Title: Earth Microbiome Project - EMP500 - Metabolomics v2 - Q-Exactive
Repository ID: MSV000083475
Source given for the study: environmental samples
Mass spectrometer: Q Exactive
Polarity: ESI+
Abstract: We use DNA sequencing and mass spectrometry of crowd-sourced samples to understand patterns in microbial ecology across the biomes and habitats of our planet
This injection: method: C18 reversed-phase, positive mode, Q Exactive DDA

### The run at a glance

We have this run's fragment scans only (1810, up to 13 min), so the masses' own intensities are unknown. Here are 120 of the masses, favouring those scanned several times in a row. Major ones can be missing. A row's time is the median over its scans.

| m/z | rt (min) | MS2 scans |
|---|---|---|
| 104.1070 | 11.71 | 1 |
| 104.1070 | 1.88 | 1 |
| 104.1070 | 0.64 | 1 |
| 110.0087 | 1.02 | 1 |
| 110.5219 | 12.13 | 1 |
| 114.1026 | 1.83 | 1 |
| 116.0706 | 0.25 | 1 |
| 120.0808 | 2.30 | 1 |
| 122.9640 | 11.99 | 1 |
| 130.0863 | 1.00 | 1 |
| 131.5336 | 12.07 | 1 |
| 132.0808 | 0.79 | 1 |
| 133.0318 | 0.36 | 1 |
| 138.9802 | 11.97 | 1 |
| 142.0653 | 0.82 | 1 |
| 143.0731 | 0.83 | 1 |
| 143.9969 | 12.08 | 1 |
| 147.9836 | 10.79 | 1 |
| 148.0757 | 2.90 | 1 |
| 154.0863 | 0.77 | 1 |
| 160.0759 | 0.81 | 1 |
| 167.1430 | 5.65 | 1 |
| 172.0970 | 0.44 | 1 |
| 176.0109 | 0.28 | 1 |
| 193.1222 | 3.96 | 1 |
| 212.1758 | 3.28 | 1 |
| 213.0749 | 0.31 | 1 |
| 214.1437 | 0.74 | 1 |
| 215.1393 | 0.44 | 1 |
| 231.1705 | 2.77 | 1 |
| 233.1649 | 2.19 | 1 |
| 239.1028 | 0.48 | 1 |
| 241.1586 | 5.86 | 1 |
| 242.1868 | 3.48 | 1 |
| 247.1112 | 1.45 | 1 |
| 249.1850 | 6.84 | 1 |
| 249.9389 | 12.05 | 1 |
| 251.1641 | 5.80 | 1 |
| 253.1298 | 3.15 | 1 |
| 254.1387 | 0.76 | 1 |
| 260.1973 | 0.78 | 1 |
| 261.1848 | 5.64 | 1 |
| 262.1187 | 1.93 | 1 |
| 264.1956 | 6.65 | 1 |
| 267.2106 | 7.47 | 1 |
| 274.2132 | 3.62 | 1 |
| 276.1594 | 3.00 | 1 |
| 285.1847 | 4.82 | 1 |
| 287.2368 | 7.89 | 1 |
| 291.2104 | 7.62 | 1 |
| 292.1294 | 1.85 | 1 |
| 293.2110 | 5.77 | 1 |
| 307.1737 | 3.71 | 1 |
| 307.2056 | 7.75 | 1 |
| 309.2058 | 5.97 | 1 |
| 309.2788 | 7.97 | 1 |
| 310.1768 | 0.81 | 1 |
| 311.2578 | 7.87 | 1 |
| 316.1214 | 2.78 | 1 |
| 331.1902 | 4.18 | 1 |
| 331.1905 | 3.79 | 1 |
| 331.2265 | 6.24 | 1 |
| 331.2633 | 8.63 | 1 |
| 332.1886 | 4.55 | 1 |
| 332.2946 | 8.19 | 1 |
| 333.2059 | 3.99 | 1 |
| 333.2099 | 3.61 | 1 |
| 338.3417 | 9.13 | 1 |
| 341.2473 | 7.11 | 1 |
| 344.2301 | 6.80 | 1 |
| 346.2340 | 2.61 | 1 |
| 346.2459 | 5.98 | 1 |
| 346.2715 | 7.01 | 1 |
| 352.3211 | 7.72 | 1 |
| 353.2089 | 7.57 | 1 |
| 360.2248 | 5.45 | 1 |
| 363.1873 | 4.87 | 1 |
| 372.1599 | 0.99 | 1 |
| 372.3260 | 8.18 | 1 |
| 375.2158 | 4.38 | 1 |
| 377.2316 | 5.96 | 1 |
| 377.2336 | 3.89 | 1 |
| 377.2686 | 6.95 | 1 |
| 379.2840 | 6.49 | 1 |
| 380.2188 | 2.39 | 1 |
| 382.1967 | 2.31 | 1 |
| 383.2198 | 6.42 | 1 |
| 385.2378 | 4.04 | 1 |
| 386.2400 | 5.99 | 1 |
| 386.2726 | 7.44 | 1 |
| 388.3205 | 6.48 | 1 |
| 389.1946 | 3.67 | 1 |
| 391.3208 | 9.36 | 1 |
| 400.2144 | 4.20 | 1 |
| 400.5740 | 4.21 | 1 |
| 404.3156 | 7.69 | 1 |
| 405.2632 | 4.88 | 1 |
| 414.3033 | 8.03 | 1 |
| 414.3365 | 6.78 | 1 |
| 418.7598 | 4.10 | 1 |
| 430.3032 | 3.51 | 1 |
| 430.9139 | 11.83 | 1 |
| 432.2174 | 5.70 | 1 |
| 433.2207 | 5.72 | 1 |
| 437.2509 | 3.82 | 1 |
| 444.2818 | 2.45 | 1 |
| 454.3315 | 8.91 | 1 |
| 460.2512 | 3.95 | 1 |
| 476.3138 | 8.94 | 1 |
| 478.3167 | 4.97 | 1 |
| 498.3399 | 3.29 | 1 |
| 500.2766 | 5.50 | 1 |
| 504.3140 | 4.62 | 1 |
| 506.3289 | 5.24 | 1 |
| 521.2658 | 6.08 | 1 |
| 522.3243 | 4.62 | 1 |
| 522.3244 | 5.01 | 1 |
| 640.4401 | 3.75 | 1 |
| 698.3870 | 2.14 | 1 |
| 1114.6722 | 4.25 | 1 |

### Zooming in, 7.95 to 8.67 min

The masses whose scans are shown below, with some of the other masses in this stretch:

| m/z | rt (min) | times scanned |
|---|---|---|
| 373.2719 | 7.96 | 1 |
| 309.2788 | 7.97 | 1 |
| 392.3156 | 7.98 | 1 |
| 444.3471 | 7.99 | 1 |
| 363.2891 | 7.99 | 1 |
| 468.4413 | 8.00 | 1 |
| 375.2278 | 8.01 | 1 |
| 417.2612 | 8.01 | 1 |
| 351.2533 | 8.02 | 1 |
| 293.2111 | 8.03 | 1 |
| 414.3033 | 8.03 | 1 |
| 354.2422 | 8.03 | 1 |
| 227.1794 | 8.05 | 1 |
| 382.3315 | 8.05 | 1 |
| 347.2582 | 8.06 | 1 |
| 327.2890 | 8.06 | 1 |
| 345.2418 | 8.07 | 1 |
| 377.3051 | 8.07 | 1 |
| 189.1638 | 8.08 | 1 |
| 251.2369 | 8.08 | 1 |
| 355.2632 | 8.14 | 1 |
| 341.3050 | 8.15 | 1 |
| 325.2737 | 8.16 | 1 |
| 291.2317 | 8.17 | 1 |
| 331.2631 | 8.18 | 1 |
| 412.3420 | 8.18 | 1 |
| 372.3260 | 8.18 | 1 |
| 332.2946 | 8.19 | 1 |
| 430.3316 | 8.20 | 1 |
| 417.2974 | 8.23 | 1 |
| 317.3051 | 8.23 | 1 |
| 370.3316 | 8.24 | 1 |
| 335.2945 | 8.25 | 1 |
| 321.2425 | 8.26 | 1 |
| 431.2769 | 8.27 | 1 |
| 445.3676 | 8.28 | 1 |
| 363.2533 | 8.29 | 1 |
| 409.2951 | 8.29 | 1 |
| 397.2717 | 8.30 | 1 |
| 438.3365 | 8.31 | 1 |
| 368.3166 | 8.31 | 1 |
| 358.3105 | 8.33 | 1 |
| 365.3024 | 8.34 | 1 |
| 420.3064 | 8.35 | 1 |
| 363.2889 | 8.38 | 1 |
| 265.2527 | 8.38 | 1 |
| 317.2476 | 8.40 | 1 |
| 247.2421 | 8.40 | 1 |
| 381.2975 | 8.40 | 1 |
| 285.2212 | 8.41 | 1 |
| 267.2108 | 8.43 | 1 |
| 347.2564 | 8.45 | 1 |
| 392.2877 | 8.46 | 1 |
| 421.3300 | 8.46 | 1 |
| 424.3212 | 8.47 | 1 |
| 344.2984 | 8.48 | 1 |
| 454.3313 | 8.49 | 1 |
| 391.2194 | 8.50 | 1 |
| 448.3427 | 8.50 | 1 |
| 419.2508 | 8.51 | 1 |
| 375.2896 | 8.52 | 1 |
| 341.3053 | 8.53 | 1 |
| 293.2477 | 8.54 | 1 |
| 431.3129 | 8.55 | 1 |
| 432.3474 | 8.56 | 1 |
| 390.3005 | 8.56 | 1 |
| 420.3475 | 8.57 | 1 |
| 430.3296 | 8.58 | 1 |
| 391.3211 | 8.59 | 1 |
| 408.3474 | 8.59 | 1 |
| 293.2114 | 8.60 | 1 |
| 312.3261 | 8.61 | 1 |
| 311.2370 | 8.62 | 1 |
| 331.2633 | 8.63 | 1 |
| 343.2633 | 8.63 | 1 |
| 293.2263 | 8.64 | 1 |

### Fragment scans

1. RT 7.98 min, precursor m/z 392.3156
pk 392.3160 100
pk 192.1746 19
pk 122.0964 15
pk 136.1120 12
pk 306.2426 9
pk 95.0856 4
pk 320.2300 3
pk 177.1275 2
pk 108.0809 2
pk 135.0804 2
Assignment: The ion is C24H42NO3+.
Fragment ions:
- 95.0856 C7H11+
- 108.0809 C7H10N+
- 122.0964 C8H12N+
- 135.0804 C9H11O+
- 136.1120 C9H14N+
- 177.1275 C12H17O+
- 192.1746 C13H22N+
- 306.2426 C19H32NO2+ (loss of C5H10O)
- 392.3160 C24H42NO3+ (precursor)

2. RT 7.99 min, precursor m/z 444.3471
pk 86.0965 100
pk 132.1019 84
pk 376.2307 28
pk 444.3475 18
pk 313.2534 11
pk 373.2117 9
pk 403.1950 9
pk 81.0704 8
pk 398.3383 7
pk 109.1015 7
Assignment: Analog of FA 22:3 amide of leucine; mass difference -4.0313, -H4. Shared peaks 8, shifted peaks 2. Likely C28H45NO3, observed as [M+H]+. The scaffold is a hypothesis.
Fragment ions:
- 81.0704 C6H9+
- 86.0965 C5H12N+
- 109.1015 C8H13+
- 132.1019 C6H14NO2+
- 313.2534 C22H33O+
- 444.3475 C28H46NO3+ (precursor)

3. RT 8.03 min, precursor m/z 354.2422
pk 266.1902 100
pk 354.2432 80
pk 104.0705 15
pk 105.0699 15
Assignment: Ion C23H32NO2+, likely [M+H]+ of C23H31NO2; structure open.
Fragment ions:
- 104.0705 C4H10NO2+
- 105.0699 C8H9+
- 266.1902 C19H24N+ (loss of C4H8O2)
- 354.2432 C23H32NO2+ (precursor)

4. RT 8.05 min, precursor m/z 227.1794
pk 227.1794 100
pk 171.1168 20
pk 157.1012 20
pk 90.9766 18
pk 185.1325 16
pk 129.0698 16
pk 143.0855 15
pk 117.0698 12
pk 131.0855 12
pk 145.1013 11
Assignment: The ion is C17H23+.
Fragment ions:
- 117.0698 C9H9+
- 129.0698 C10H9+ (loss of C7H14)
- 131.0855 C10H11+ (loss of C7H12)
- 143.0855 C11H11+ (loss of C6H12)
- 145.1013 C11H13+ (loss of C6H10)
- 157.1012 C12H13+ (loss of C5H10)
- 171.1168 C13H15+ (loss of C4H8)
- 185.1325 C14H17+ (loss of C3H6)
- 227.1794 C17H23+ (precursor)

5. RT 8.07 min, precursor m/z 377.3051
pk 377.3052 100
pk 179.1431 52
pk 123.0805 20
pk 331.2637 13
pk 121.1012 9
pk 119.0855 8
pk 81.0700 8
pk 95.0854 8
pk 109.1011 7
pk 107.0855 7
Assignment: Ion C24H41O3+, likely [M+H]+ of C24H40O3; structure open. Likely class: Fatty Acyls.
Ranked candidates for C24H40O3 [M+H]+:
- CCCCCc1oc(C=CCCCCCCCCC(=O)OCC)c(C)c1C (in silico): 16%
- none of these: 84%
Fragment ions:
- 81.0700 C6H9+
- 95.0854 C7H11+
- 107.0855 C8H11+
- 109.1011 C8H13+
- 119.0855 C9H11+
- 121.1012 C9H13+
- 123.0805 C8H11O+
- 179.1431 C12H19O+
- 331.2637 C22H35O2+ (loss of C2H6O)
- 377.3052 C24H41O3+ (precursor)

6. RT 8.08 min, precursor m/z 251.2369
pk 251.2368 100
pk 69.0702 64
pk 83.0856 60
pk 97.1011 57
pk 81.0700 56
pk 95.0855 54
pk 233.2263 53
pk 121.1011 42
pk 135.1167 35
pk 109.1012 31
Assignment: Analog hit: FA 16:1 | [M+H-H2O]+ | delta +14.0157 | +CH2. (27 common, 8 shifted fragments) Ion formula C17H31O+. Likely change: one more CH2 (methylated form or homolog).
Fragment ions:
- 69.0702 C5H9+
- 81.0700 C6H9+
- 83.0856 C6H11+
- 95.0855 C7H11+
- 97.1011 C7H13+
- 109.1012 C8H13+
- 121.1011 C9H13+
- 135.1167 C10H15+
- 233.2263 C17H29+ (loss of H2O)
- 251.2368 C17H31O+ (precursor)

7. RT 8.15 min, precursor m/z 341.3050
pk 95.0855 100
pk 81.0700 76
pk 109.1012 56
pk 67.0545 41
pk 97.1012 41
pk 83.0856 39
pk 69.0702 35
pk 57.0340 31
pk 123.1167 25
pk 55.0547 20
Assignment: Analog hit: MG 18:1 | [M+H-H2O]+ | delta +2.0157 | +H2. 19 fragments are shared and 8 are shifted. That gives C21H41O3+. Most simply two more hydrogens (a reduced form), position undetermined. The scaffold is a hypothesis.
Fragment ions:
- 55.0547 C4H7+
- 57.0340 C3H5O+
- 67.0545 C5H7+
- 69.0702 C5H9+
- 81.0700 C6H9+
- 83.0856 C6H11+
- 95.0855 C7H11+
- 97.1012 C7H13+
- 109.1012 C8H13+
- 123.1167 C9H15+

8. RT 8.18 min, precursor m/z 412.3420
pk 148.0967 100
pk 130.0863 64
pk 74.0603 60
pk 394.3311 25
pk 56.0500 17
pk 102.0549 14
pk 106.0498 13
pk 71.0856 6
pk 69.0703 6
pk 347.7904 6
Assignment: Level 3: related to FA 18:1 amide of homoserine, with +C2H4 (+28.0313 Da). 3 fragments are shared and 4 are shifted. Formula C24H45NO4, [M+H]+. Suggests C2H4 more (chain two carbons longer, or two methyls). Treat the relationship as a lead only.
Fragment ions:
- 56.0500 C3H6N+
- 69.0703 C5H9+
- 71.0856 C5H11+
- 74.0603 C3H8NO+
- 102.0549 C4H8NO2+
- 130.0863 C6H12NO2+
- 148.0967 C6H14NO3+
- 394.3311 C24H44NO3+ (loss of H2O)

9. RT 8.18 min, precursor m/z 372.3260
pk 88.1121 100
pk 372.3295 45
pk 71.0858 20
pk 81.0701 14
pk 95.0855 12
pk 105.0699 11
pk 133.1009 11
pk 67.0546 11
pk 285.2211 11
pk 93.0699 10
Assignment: The ion is C25H42NO+. Likely class: Fatty Acyls.
Ranked candidates:
- amylamine-C20:5, CCC=CCC=CCC=CCC=CCC=CCCCC(=O)NCCCCC as [M+H]+: 7%
- CCCCCNC(=O)CCCC=CCC=CCC=CC=CC(O)CCCCC as [M+H-H2O]+ (in silico): 6%
- none of these: 87%
Fragment ions:
- 67.0546 C5H7+
- 71.0858 C5H11+
- 81.0701 C6H9+
- 88.1121 C5H14N+
- 93.0699 C7H9+
- 95.0855 C7H11+
- 105.0699 C8H9+
- 133.1009 C10H13+
- 285.2211 C20H29O+ (loss of C5H13N)
- 372.3295 C25H42NO+ (precursor)

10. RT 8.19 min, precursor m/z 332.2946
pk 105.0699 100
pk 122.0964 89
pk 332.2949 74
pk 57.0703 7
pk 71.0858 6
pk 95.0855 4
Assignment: Ion C22H38NO+, likely [M+H]+ of C22H37NO; structure open. Likely class: Fatty Acyls.
Fragment ions:
- 57.0703 C4H9+
- 71.0858 C5H11+
- 95.0855 C7H11+
- 105.0699 C8H9+
- 122.0964 C8H12N+
- 332.2949 C22H38NO+ (precursor)

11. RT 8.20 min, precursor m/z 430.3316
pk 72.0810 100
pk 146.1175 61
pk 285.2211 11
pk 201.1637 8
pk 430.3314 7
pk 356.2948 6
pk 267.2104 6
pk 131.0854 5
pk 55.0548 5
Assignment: The ion is C27H44NO3+.
Fragment ions:
- 55.0548 C4H7+
- 72.0810 C4H10N+
- 131.0854 C10H11+
- 146.1175 C7H16NO2+
- 201.1637 C15H21+
- 267.2104 C20H27+
- 285.2211 C20H29O+
- 356.2948 C24H38NO+ (loss of C3H6O2)
- 430.3314 C27H44NO3+ (precursor)

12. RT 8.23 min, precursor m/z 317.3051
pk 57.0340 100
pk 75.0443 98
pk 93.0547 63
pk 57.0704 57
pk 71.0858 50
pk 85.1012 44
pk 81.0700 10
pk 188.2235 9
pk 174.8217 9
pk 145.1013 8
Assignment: Tentative: MG O-16:0 (C19H40O3, [M+H]+). Class: ether monoacylglycerol.
Fragment ions:
- 57.0340 C3H5O+
- 57.0704 C4H9+
- 71.0858 C5H11+
- 75.0443 C3H7O2+
- 85.1012 C6H13+
- 93.0547 C3H9O3+

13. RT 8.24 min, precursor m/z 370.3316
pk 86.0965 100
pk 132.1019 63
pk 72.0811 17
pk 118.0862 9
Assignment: Ion C22H44NO3+, likely [M+H]+ of C22H43NO3; structure open. Likely class: Carboxylic acids and derivatives.
Fragment ions:
- 72.0811 C4H10N+
- 86.0965 C5H12N+
- 118.0862 C5H12NO2+
- 132.1019 C6H14NO2+

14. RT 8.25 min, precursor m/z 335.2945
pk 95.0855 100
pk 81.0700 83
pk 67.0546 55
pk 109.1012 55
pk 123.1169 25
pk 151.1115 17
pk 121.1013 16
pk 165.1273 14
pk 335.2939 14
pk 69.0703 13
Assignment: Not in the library, but it fragments like FA 18:3 ethyl ester offset by +28.0313 = +C2H4. (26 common, 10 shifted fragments) Ion C22H39O2+, neutral C22H38O2. Most simply C2H4 more (chain two carbons longer, or two methyls), position undetermined.
Fragment ions:
- 67.0546 C5H7+
- 69.0703 C5H9+
- 81.0700 C6H9+
- 95.0855 C7H11+
- 109.1012 C8H13+
- 121.1013 C9H13+
- 123.1169 C9H15+
- 151.1115 C10H15O+
- 165.1273 C11H17O+
- 335.2939 C22H39O2+ (precursor)

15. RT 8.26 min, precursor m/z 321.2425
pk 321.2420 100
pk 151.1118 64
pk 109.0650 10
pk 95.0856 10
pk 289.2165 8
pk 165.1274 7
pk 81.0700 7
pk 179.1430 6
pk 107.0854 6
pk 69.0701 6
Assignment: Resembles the [M+H]+ spectrum of FA 18:4 ethyl ester (m/z 305.2475); the precursor differs by +O. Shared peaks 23, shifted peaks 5. Ion C20H33O3+, neutral C20H32O3. The formula is firmer than the structure.
Fragment ions:
- 69.0701 C5H9+
- 81.0700 C6H9+
- 95.0856 C7H11+
- 107.0854 C8H11+
- 109.0650 C7H9O+
- 151.1118 C10H15O+
- 165.1274 C11H17O+
- 179.1430 C12H19O+
- 321.2420 C20H33O3+ (precursor)

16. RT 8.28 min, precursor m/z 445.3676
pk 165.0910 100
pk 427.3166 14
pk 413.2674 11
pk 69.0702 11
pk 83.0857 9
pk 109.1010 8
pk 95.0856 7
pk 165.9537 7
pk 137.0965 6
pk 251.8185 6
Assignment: Ion C29H49O3+, likely [M+H]+ of C29H48O3; structure open. Likely class: Prenol lipids.
Ranked candidates for C29H48O3 [M+H]+:
- Cc1c(C)c2c(c(C)c1O)CC(=O)C(C)(CCCC(C)CCCC(C)CCCC(C)C)O2: 13%
- Cc1c(C)c2c(c(C)c1O)CCC(C)(CCCC(C)CCCC(C)CCCC1(C)CO1)O2 (in silico): 3%
- none of these: 84%
Fragment ions:
- 69.0702 C5H9+
- 83.0857 C6H11+
- 95.0856 C7H11+
- 109.1010 C8H13+
- 137.0965 C9H13O+
- 165.0910 C10H13O2+

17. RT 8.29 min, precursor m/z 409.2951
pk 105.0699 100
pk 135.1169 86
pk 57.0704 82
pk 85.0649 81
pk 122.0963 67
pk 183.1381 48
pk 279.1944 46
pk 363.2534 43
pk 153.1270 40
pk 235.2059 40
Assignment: The ion is C24H41O5+.
Fragment ions:
- 57.0704 C4H9+
- 85.0649 C5H9O+
- 105.0699 C8H9+
- 135.1169 C10H15+
- 153.1270 C10H17O+
- 183.1381 C11H19O2+
- 235.2059 C16H27O+
- 279.1944 C17H27O3+
- 363.2534 C22H35O4+ (loss of C2H6O)

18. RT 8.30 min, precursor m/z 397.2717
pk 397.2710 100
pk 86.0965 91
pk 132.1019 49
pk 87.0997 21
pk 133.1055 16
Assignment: By mass alone: 132.1019 C6H14NO2+, 86.0965 C5H12N+. Possible markers: 86.0965 (leucine or isoleucine immonium).

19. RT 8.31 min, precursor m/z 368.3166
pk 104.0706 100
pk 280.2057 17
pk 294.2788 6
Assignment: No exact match. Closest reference: FA 18:1 amide of valine ([M+H]+ 382.3316), shifted by -14.0157 (-CH2). (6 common, 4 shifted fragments) So [M+H]+ of C22H41NO3. Reads as one CH2 fewer (demethylated form or lower homolog). Treat the relationship as a lead only.
Fragment ions:
- 104.0706 C4H10NO2+

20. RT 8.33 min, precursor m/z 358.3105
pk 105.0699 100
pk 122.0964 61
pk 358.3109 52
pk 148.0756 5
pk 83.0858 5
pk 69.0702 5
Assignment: Ion C24H40NO+, likely [M+H]+ of C24H39NO; structure open.
Fragment ions:
- 69.0702 C5H9+
- 83.0858 C6H11+
- 105.0699 C8H9+
- 122.0964 C8H12N+
- 148.0756 C9H10NO+
- 358.3109 C24H40NO+ (precursor)

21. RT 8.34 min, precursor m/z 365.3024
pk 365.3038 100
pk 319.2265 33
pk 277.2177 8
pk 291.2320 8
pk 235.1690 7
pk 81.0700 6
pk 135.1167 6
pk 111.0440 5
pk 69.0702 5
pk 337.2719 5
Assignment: The ion is C21H42NaO3+. Another ion of the same compound would help confirm this.

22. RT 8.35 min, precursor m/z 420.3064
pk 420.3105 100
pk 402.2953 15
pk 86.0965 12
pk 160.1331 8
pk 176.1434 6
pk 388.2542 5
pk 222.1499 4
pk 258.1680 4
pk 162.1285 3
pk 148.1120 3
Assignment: Formula candidates: C20H42N3O6+, score 0.51. Top candidate: [M+H]+ of C20H41N3O6. If C20H42N3O6+: assigned product ions: 402.2953 C20H40N3O5+, 176.1434 C12H18N+, 162.1285 C11H16N+, 160.1331 C8H18NO2+, 148.1120 C10H14N+, 86.0965 C5H12N+. Precursor loses H2O to 402.2953.

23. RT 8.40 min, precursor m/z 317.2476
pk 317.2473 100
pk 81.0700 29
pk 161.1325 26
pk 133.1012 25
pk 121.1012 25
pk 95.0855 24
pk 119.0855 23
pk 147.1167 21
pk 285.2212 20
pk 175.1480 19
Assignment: Level 3: related to FA 20:5 ethyl ester, with -CH2 (-14.0157 Da). 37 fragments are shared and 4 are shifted. That gives C21H32O2 ([M+H]+). Most simply one CH2 fewer (demethylated form or lower homolog), position undetermined.
Fragment ions:
- 81.0700 C6H9+
- 95.0855 C7H11+
- 119.0855 C9H11+
- 121.1012 C9H13+
- 133.1012 C10H13+
- 147.1167 C11H15+
- 161.1325 C12H17+
- 175.1480 C13H19+
- 285.2212 C20H29O+ (loss of CH4O)
- 317.2473 C21H33O2+ (precursor)

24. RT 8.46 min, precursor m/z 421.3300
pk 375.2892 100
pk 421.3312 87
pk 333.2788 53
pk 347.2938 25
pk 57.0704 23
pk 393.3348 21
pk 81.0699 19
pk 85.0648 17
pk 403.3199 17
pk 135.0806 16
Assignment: Best ion formula, uncertain: C24H46NaO4+. Another ion of the same compound would help confirm this.
Fragment ions:
- 57.0704 C4H9+
- 81.0699 C6H9+
- 85.0648 C5H9O+
- 135.0806 C9H11O+
- 333.2788 C22H37O2+
- 347.2938 C23H39O2+
- 393.3348 C23H46NaO3+ (loss of CO)
- 421.3312 C24H46NaO4+ (precursor)

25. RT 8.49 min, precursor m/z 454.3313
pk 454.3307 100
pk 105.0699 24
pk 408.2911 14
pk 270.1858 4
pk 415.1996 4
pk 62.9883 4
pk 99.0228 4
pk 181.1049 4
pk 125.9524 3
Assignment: The ion is C29H44NO3+.
Fragment ions:
- 105.0699 C8H9+
- 270.1858 C18H24NO+
- 408.2911 C27H38NO2+ (loss of C2H6O)
- 454.3307 C29H44NO3+ (precursor)

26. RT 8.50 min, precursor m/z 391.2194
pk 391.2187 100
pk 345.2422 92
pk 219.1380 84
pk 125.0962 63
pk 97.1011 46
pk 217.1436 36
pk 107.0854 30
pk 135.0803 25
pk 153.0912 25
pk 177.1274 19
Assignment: By mass alone: 153.0912 C9H13O2+, 135.0803 C9H11O+, 125.0962 C8H13O+, 107.0854 C8H11+, 97.1011 C7H13+.

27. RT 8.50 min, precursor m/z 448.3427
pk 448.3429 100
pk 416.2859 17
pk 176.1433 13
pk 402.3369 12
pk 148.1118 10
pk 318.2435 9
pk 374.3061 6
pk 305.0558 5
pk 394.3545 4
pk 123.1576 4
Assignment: Best ion formula, uncertain: C27H46NO4+.
Fragment ions:
- 148.1118 C10H14N+
- 176.1433 C12H18N+
- 318.2435 C20H32NO2+
- 374.3061 C24H40NO2+ (loss of C3H6O2)
- 402.3369 C26H44NO2+ (loss of CH2O2)
- 448.3429 C27H46NO4+ (precursor)

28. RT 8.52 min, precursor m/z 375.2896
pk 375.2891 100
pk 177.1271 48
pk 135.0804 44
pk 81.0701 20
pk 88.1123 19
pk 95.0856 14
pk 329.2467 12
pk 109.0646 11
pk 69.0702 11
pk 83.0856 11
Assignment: The ion is C24H39O3+.
Fragment ions:
- 69.0702 C5H9+
- 81.0701 C6H9+
- 83.0856 C6H11+
- 95.0856 C7H11+
- 109.0646 C7H9O+
- 135.0804 C9H11O+
- 177.1271 C12H17O+
- 329.2467 C22H33O2+ (loss of C2H6O)
- 375.2891 C24H39O3+ (precursor)

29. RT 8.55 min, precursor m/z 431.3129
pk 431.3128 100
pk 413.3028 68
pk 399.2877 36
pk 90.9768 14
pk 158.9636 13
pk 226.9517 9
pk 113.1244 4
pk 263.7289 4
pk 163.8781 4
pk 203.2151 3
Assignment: The ion is C25H44NaO4+. Another ion of the same compound would help confirm this.
Fragment ions:
- 399.2877 C24H40NaO3+ (loss of CH4O)
- 413.3028 C25H42NaO3+ (loss of H2O)
- 431.3128 C25H44NaO4+ (precursor)

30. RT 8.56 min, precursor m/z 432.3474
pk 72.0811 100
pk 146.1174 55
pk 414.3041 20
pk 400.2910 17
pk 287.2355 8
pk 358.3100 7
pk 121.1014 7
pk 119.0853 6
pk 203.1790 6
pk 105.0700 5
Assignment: Best ion formula, uncertain: C27H46NO3+.
Fragment ions:
- 72.0811 C4H10N+
- 105.0700 C8H9+
- 119.0853 C9H11+
- 121.1014 C9H13+
- 146.1174 C7H16NO2+
- 203.1790 C15H23+
- 358.3100 C24H40NO+ (loss of C3H6O2)

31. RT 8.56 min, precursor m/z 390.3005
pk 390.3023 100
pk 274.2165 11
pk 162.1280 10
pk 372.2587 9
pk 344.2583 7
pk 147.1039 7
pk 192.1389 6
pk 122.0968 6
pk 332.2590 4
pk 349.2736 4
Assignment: Best ion formula, uncertain: C24H40NO3+.
Fragment ions:
- 122.0968 C8H12N+
- 147.1039 C10H13N+•
- 162.1280 C11H16N+
- 192.1389 C12H18NO+
- 274.2165 C18H28NO+
- 332.2590 C21H34NO2+ (loss of C3H6O)
- 344.2583 C22H34NO2+ (loss of C2H6O)
- 349.2736 C22H37O3+ (loss of C2H3N)
- 390.3023 C24H40NO3+ (precursor)

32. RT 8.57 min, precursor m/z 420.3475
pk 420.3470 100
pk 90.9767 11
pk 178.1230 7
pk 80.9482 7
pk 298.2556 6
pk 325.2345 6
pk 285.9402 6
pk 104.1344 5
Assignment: The ion is C26H46NO3+. This scan alone may not settle the call.

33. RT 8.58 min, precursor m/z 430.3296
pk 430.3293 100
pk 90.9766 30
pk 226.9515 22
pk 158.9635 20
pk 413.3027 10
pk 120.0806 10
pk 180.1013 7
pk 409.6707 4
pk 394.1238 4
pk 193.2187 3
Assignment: Precursor loses NH3 to 413.3027. By mass alone: 120.0806 C8H10N+. Possible markers: 120.0806 (phenylalanine immonium).

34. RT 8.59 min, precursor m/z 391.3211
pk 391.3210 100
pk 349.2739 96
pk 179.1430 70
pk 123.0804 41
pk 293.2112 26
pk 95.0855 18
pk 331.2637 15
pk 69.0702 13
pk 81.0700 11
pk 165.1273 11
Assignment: Best ion formula, uncertain: C25H43O3+.
Fragment ions:
- 69.0702 C5H9+
- 81.0700 C6H9+
- 95.0855 C7H11+
- 123.0804 C8H11O+
- 165.1273 C11H17O+
- 179.1430 C12H19O+
- 293.2112 C18H29O3+ (loss of C7H14)
- 331.2637 C22H35O2+ (loss of C3H8O)
- 349.2739 C22H37O3+ (loss of C3H6)
- 391.3210 C25H43O3+ (precursor)

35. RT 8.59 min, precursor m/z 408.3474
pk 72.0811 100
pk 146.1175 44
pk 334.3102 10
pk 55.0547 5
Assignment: Ion C25H46NO3+, likely [M+H]+ of C25H45NO3; structure open. Likely class: Carboxylic acids and derivatives.
Ranked candidates for C25H45NO3 [M+H]+:
- CCCCCCCCCCCCCC=CC=CC(=O)NC(C(=O)OCC)C(C)C (in silico): 12%
- none of these: 88%
Fragment ions:
- 55.0547 C4H7+
- 72.0811 C4H10N+
- 146.1175 C7H16NO2+
- 334.3102 C22H40NO+ (loss of C3H6O2)

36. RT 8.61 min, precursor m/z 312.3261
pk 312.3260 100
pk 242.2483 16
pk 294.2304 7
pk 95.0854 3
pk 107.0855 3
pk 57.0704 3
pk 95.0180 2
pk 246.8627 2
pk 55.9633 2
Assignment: The ion is C20H42NO+.
Ranked candidates for C20H41NO [M+H]+:
- amylamine-C15:0, CCCCCCCCCCCCCCC(=O)NCCCCC: 9%
- none of these: 91%
Fragment ions:
- 57.0704 C4H9+
- 95.0854 C7H11+
- 107.0855 C8H11+
- 242.2483 C15H32NO+ (loss of C5H10)
- 312.3260 C20H42NO+ (precursor)

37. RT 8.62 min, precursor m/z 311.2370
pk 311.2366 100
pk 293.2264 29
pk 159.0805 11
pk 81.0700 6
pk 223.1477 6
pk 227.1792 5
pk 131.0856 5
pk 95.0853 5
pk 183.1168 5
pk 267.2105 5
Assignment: The ion is C22H31O+.
Fragment ions:
- 81.0700 C6H9+
- 95.0853 C7H11+
- 131.0856 C10H11+
- 159.0805 C11H11O+
- 183.1168 C14H15+
- 223.1477 C17H19+ (loss of C5H12O)
- 227.1792 C17H23+ (loss of C5H8O)
- 267.2105 C20H27+ (loss of C2H4O)
- 293.2264 C22H29+ (loss of H2O)
- 311.2366 C22H31O+ (precursor)

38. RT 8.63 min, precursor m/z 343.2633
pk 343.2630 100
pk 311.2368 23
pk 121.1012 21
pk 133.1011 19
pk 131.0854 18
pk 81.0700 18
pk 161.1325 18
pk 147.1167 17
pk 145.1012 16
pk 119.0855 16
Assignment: The ion is C23H35O2+. Likely class: Fatty Acyls.
Fragment ions:
- 81.0700 C6H9+
- 119.0855 C9H11+
- 121.1012 C9H13+
- 131.0854 C10H11+
- 133.1011 C10H13+
- 145.1012 C11H13+
- 147.1167 C11H15+
- 161.1325 C12H17+
- 311.2368 C22H31O+ (loss of CH4O)
- 343.2630 C23H35O2+ (precursor)

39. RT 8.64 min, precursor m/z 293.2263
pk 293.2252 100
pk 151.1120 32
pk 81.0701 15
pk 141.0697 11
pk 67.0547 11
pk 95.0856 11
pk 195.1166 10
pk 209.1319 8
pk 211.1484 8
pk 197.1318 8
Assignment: Best ion formula, uncertain: C22H29+.
Ranked candidates for C22H30O [M+H-H2O]+:
- Desogestrel, C#CC1(O)CCC2C3CCC4=CCCCC4C3C(=C)CC21CC: 27%
- none of these: 73%
Fragment ions:
- 67.0547 C5H7+
- 81.0701 C6H9+
- 95.0856 C7H11+
- 141.0697 C11H9+
- 195.1166 C15H15+ (loss of C7H14)
- 197.1318 C15H17+ (loss of C7H12)
- 209.1319 C16H17+ (loss of C6H12)
- 211.1484 C16H19+ (loss of C6H10)
- 293.2252 C22H29+ (precursor)

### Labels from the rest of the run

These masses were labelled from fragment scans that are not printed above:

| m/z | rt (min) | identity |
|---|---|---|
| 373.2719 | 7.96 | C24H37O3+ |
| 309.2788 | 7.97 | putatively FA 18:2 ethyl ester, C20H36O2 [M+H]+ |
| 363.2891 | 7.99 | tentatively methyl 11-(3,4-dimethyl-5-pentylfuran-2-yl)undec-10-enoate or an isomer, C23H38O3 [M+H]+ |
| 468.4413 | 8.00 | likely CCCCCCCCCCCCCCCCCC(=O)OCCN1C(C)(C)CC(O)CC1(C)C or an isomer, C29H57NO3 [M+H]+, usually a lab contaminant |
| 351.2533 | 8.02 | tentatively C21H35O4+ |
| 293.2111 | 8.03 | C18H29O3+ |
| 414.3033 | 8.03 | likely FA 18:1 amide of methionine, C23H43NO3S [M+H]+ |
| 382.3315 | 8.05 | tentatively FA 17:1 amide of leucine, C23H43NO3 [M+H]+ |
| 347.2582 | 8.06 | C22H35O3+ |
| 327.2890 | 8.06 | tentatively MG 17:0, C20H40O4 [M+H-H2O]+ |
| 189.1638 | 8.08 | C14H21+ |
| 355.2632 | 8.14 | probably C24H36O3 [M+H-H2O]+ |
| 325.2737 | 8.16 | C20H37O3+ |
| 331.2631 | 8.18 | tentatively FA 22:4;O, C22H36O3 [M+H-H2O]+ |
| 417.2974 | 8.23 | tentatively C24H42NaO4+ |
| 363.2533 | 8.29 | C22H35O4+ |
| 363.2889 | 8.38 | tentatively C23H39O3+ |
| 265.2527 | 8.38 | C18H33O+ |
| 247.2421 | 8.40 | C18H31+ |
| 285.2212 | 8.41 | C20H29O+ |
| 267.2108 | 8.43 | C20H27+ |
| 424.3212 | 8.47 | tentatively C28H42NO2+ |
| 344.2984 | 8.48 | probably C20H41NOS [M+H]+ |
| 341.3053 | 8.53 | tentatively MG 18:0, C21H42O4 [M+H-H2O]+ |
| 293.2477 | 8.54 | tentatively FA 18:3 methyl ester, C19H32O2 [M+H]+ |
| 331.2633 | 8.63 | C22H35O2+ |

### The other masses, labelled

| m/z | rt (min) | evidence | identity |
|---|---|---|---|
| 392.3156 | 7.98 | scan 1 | C24H42NO3+ |
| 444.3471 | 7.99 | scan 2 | probably C28H45NO3 [M+H]+ |
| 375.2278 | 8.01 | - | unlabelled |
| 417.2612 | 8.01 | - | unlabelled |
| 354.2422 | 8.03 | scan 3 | probably C23H31NO2 [M+H]+ |
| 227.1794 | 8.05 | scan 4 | C17H23+ |
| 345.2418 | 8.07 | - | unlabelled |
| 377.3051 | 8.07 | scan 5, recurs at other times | probably C24H40O3 [M+H]+ (perhaps background, or a peak's tail) |
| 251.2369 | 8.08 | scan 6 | C17H31O+ |
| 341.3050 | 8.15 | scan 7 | C21H41O3+ |
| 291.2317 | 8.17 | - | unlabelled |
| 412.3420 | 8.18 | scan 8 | probably C24H45NO4 [M+H]+ |
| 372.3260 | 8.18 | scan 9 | C25H42NO+ |
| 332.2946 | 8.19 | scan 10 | probably C22H37NO [M+H]+ |
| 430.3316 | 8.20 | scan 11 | C27H44NO3+ |
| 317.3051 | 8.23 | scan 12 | tentatively MG O-16:0 or an isomer, C19H40O3 [M+H]+ |
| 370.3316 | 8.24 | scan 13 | probably C22H43NO3 [M+H]+ |
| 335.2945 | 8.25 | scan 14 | C22H39O2+ |
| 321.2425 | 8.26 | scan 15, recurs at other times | probably C20H32O3 [M+H]+ (perhaps background, or a peak's tail) |
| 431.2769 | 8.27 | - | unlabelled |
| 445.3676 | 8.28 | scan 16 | probably C29H48O3 [M+H]+ |
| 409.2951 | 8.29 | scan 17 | C24H41O5+ |
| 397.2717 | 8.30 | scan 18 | unlabelled |
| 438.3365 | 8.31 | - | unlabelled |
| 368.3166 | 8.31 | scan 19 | probably C22H41NO3 [M+H]+ |
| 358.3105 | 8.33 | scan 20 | probably C24H39NO [M+H]+ |
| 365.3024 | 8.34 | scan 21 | probably C21H42NaO3+ |
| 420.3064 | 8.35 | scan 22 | unlabelled |
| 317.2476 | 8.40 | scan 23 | probably C21H32O2 [M+H]+ |
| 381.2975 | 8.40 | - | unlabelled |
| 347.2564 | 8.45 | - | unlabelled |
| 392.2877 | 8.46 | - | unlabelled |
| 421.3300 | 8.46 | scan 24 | tentatively C24H46NaO4+ |
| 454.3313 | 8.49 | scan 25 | C29H44NO3+ |
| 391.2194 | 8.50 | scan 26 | unlabelled |
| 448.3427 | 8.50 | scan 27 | tentatively C27H46NO4+ |
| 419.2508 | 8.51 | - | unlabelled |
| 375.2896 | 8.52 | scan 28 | C24H39O3+ |
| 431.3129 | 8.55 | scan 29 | probably C25H44NaO4+ |
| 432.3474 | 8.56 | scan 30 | tentatively C27H46NO3+ |
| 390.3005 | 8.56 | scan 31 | tentatively C24H40NO3+ |
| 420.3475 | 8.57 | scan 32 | probably C26H46NO3+ |
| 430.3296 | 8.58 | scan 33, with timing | probably [M+Na]+ of the molecule that gives 408.3474 (C25H45NO3) |
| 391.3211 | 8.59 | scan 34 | tentatively C25H43O3+ |
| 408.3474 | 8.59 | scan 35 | probably C25H45NO3 [M+H]+ |
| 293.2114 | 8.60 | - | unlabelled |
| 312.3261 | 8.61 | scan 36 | C20H42NO+ |
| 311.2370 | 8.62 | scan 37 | C22H31O+ |
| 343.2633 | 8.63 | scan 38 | C23H35O2+ |
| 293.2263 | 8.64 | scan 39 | tentatively C22H29+ |

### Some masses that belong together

- At 8.59 min, 2 masses probably come from one molecule, C25H45NO3: 408.3474 [M+H]+ and 430.3296 [M+Na]+.